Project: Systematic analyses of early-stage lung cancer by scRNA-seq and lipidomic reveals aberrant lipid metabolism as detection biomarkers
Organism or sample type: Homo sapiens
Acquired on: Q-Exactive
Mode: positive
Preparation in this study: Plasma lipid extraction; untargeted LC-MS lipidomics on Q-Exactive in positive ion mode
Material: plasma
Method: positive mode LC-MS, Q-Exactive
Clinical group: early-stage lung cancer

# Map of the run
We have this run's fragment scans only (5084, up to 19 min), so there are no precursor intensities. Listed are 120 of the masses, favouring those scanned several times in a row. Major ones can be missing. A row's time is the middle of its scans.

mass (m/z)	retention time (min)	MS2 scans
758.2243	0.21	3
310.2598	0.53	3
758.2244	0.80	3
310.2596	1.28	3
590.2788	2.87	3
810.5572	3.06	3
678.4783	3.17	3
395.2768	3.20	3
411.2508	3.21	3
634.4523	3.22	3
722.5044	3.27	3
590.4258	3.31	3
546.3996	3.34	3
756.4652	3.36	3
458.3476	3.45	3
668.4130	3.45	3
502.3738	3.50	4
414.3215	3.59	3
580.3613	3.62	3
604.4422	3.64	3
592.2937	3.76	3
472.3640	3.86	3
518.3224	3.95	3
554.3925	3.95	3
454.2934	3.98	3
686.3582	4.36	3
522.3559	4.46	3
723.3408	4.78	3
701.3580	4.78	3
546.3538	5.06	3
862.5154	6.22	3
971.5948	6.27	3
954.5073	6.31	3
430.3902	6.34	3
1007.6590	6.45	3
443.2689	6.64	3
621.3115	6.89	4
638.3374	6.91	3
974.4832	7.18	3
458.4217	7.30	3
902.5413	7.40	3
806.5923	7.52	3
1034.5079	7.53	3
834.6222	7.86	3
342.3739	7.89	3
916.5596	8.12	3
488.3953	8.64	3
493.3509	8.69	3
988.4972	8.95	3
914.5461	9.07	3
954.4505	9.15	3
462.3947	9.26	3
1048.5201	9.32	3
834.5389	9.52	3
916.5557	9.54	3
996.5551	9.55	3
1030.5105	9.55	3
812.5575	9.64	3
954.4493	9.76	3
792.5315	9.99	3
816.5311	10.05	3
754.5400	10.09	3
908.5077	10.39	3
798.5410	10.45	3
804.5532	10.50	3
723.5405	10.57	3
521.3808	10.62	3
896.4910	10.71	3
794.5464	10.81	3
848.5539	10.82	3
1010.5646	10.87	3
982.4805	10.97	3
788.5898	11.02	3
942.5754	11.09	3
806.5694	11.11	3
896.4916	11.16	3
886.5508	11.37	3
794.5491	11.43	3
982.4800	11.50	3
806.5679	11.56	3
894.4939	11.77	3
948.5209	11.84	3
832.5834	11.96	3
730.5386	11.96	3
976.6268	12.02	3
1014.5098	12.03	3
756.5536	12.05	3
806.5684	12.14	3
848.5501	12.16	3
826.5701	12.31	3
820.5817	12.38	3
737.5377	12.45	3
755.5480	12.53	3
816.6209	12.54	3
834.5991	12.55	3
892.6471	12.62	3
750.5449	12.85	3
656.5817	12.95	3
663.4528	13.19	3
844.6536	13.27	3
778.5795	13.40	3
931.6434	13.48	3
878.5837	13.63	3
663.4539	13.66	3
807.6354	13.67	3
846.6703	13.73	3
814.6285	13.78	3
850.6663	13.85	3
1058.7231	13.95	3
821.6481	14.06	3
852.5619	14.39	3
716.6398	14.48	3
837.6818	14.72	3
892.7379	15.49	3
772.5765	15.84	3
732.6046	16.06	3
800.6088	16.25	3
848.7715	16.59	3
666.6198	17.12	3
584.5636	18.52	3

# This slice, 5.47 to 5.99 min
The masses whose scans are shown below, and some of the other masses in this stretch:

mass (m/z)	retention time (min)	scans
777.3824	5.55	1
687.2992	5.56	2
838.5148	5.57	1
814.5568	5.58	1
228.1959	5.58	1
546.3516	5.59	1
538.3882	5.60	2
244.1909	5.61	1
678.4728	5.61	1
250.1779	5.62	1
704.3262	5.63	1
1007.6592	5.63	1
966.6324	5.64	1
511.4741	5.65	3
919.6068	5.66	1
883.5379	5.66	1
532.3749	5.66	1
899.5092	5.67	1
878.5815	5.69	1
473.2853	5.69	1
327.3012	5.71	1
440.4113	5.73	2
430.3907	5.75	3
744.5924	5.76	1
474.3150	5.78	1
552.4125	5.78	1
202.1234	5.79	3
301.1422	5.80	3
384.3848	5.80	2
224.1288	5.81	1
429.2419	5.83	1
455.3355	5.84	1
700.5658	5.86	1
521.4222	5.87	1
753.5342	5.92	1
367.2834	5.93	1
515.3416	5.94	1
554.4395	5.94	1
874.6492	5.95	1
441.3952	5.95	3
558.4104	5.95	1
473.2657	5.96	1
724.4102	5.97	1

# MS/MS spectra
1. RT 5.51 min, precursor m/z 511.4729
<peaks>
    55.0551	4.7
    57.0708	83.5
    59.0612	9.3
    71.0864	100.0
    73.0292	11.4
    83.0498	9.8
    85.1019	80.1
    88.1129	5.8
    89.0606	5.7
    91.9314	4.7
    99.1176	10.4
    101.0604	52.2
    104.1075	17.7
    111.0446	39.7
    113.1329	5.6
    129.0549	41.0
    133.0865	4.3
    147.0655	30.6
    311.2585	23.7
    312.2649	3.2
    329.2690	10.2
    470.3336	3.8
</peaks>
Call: Ion formula C32H63O4+; adduct and structure open.
Annotated peaks:
  55.0551 = C4H7+
  57.0708 = C4H9+
  71.0864 = C5H11+
  73.0292 = C3H5O2+
  83.0498 = C5H7O+
  85.1019 = C6H13+
  99.1176 = C7H15+
  101.0604 = C5H9O2+
  111.0446 = C6H7O2+
  113.1329 = C8H17+
  129.0549 = C6H9O3+
  147.0655 = C6H11O4+
  311.2585 = C19H35O3+
  329.2690 = C19H37O4+

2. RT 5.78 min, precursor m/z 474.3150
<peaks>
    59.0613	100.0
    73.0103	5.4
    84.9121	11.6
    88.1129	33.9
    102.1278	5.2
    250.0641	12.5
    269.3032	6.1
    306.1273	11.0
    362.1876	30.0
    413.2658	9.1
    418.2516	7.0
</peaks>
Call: Ion formula probably C28H45NO3P+. A better scan would help confirm this. Some main peaks are unassigned, so the spectrum may be mixed.

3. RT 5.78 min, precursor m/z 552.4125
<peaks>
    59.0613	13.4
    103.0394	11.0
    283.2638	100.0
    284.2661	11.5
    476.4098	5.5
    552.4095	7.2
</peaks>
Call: [M+NH4]+ of C28H54O9; probably CCCCCCCCCCCCCCCC(=O)OCCOCCOCCOCCOCCOCC(=O)O or a near isomer.
Annotated peaks:
  103.0394 = C4H7O3+
  283.2638 = C18H35O2+
  552.4095 = C28H58NO9+ precursor

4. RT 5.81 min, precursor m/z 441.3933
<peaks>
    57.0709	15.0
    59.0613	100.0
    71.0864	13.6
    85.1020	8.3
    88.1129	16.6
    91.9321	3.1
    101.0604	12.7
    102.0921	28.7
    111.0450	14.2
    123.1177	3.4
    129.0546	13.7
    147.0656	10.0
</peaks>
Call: Ion C27H53O4+, likely [M+H]+ of C27H52O4; structure open. Some main peaks are unassigned, so the spectrum may be mixed.

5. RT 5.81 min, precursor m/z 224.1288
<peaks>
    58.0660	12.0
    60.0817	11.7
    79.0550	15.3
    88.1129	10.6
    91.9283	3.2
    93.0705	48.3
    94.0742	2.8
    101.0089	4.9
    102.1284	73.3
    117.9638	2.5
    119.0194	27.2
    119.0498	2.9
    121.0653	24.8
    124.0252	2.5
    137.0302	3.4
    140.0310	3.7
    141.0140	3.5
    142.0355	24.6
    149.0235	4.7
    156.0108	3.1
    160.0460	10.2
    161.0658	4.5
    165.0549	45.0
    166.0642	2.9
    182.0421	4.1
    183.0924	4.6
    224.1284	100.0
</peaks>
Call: Ion formula C12H18NO3+; adduct and structure open.
Annotated peaks:
  58.0660 = C3H8N+
  60.0817 = C3H10N+
  79.0550 = C6H7+
  88.1129 = C5H14N+
  93.0705 = C7H9+
  121.0653 = C8H9O+
  165.0549 = C9H9O3+ loss of C3H9N
  224.1284 = C12H18NO3+ precursor

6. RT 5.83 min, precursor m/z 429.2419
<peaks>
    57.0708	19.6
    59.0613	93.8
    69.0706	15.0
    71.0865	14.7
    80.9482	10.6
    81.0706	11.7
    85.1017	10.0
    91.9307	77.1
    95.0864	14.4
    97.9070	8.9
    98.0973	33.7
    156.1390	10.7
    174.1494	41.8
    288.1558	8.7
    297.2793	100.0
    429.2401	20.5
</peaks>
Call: Fragments with one fitting formula: 98.0973 C6H12N+, 95.0864 C7H11+, 85.1017 C6H13+, 81.0706 C6H9+, 71.0865 C5H11+, 69.0706 C5H9+, 59.0613 C2H7N2+, 57.0708 C4H9+.

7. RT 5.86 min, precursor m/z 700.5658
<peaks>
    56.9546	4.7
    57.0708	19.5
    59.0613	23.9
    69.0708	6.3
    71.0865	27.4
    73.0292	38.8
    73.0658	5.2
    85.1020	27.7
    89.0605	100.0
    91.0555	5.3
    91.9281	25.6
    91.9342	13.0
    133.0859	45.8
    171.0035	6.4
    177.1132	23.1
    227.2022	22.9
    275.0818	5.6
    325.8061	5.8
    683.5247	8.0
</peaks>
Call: Fragments with one fitting formula: 91.0555 C7H7+, 89.0605 C4H9O2+, 85.1020 C6H13+, 73.0292 C3H5O2+, 71.0865 C5H11+, 69.0708 C5H9+, 59.0613 C2H7N2+, 57.0708 C4H9+.

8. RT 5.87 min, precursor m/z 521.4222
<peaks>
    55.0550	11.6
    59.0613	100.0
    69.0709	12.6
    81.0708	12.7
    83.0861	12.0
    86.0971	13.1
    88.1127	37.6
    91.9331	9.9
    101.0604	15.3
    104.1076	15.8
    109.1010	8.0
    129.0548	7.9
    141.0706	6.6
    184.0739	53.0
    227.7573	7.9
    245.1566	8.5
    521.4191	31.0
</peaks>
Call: Fragments with one fitting formula: 141.0706 C11H9+, 104.1076 C5H14NO+, 88.1127 C5H14N+, 86.0971 C5H12N+, 83.0861 C6H11+, 81.0708 C6H9+, 69.0709 C5H9+, 59.0613 C2H7N2+, 55.0550 C4H7+.

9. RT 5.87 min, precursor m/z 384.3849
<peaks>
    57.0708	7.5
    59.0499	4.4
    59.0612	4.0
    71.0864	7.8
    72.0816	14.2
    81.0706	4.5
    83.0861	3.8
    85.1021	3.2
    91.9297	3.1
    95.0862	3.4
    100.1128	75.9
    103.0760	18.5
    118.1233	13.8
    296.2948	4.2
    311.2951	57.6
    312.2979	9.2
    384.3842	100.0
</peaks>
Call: Tentatively Diethylaminoethyl stearate, CCCCCCCCCCCCCCCCCC(=O)OCCN(CC)CC or a related isomer (C24H49NO2, [M+H]+).
Annotated peaks:
  57.0708 = C4H9+
  59.0499 = C3H7O+
  71.0864 = C5H11+
  72.0816 = C4H10N+
  81.0706 = C6H9+
  83.0861 = C6H11+
  85.1021 = C6H13+
  95.0862 = C7H11+
  100.1128 = C6H14N+
  103.0760 = C5H11O2+
  118.1233 = C6H16NO+
  296.2948 = C19H38NO+ loss of C5H12O
  311.2951 = C20H39O2+ loss of C4H11N
  384.3842 = C24H50NO2+ precursor

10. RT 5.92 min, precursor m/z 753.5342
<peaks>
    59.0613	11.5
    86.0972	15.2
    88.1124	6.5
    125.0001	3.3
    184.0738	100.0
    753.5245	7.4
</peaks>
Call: Fragments with one fitting formula: 88.1124 C5H14N+, 86.0972 C5H12N+, 59.0613 C2H7N2+.

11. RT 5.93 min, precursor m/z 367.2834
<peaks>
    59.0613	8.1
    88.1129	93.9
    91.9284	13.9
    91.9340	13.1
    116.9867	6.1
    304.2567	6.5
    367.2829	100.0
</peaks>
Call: Fragments with one fitting formula: 88.1129 C5H14N+, 59.0613 C2H7N2+.

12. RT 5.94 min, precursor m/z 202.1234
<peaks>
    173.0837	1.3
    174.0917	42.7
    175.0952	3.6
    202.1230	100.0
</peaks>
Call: [M+H]+ of C13H15NO; best candidate, uncertain: 6-ethoxy-2,4-dimethylquinoline, CCOc1ccc2nc(C)cc(C)c2c1.
Annotated peaks:
  174.0917 = C11H12NO+ loss of C2H4
  202.1230 = C13H16NO+ precursor
Candidates for C13H15NO [M+H]+, with the chance of each:
  6-ethoxy-2,4-dimethylquinoline, CCOc1ccc2nc(C)cc(C)c2c1: 0.66
  not listed: 0.34

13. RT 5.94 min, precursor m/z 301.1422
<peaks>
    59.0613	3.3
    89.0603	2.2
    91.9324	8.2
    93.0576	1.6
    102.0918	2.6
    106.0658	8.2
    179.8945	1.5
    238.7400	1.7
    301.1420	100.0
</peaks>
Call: Fragments with one fitting formula: 106.0658 C7H8N+, 89.0603 C4H9O2+, 59.0613 C2H7N2+.

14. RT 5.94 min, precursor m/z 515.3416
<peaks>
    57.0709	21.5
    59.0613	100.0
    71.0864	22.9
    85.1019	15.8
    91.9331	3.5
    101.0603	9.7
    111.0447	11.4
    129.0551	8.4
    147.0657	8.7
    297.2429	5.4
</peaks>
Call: Fragments with one fitting formula: 85.1019 C6H13+, 71.0864 C5H11+, 59.0613 C2H7N2+, 57.0709 C4H9+.

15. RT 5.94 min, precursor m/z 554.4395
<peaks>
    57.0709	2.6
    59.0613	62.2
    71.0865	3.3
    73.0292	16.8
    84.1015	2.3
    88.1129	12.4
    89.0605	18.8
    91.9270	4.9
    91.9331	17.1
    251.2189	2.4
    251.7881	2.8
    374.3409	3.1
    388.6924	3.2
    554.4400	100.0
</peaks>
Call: Fragments with one fitting formula: 89.0605 C4H9O2+, 88.1129 C5H14N+, 73.0292 C3H5O2+, 71.0865 C5H11+, 59.0613 C2H7N2+.

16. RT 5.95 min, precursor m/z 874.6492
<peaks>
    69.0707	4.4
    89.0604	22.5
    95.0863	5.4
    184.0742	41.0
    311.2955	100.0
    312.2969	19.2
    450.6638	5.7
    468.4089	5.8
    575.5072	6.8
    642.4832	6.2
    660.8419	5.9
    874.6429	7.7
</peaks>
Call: Fragments with one fitting formula: 95.0863 C7H11+, 89.0604 C4H9O2+.

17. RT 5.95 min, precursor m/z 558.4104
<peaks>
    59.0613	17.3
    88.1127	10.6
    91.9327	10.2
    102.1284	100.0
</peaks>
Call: Fragments with one fitting formula: 102.1284 C6H16N+, 88.1127 C5H14N+, 59.0613 C2H7N2+.

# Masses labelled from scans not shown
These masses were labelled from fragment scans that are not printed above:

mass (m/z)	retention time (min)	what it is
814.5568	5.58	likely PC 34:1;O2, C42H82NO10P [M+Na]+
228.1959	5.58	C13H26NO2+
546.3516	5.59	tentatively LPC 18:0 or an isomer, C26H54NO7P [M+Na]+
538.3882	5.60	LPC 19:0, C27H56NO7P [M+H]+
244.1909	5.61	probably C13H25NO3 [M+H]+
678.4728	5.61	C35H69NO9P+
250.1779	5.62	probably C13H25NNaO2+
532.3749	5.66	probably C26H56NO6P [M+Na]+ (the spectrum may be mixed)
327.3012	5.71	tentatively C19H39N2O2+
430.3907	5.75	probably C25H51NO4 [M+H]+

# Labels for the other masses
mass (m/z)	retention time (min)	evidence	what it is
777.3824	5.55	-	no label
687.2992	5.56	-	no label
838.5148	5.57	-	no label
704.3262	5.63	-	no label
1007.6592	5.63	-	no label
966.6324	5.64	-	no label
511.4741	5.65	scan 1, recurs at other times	C32H63O4+ (perhaps background, or a peak's tail)
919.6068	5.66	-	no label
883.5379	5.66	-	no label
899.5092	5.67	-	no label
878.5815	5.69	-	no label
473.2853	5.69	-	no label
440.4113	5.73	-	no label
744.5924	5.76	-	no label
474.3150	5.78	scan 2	tentatively C28H45NO3P+ (the spectrum may be mixed)
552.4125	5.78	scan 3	likely CCCCCCCCCCCCCCCC(=O)OCCOCCOCCOCCOCCOCC(=O)O or an isomer, C28H54O9 [M+NH4]+, usually a lab contaminant
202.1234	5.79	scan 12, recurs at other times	tentatively 6-ethoxy-2,4-dimethylquinoline, C13H15NO [M+H]+ (perhaps background, or a peak's tail)
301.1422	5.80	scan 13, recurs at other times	no label (perhaps background, or a peak's tail)
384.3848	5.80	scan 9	tentatively Diethylaminoethyl stearate or an isomer, C24H49NO2 [M+H]+, usually a lab contaminant
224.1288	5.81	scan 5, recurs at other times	C12H18NO3+ (perhaps background, or a peak's tail)
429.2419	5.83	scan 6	no label
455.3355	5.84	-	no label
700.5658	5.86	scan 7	no label
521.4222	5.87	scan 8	no label
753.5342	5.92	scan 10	no label
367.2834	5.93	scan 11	no label
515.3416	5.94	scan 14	no label
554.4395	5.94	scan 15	no label
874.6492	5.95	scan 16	no label
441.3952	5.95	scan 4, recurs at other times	probably C27H52O4 [M+H]+ (the spectrum may be mixed) (perhaps background, or a peak's tail)
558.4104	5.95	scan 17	no label
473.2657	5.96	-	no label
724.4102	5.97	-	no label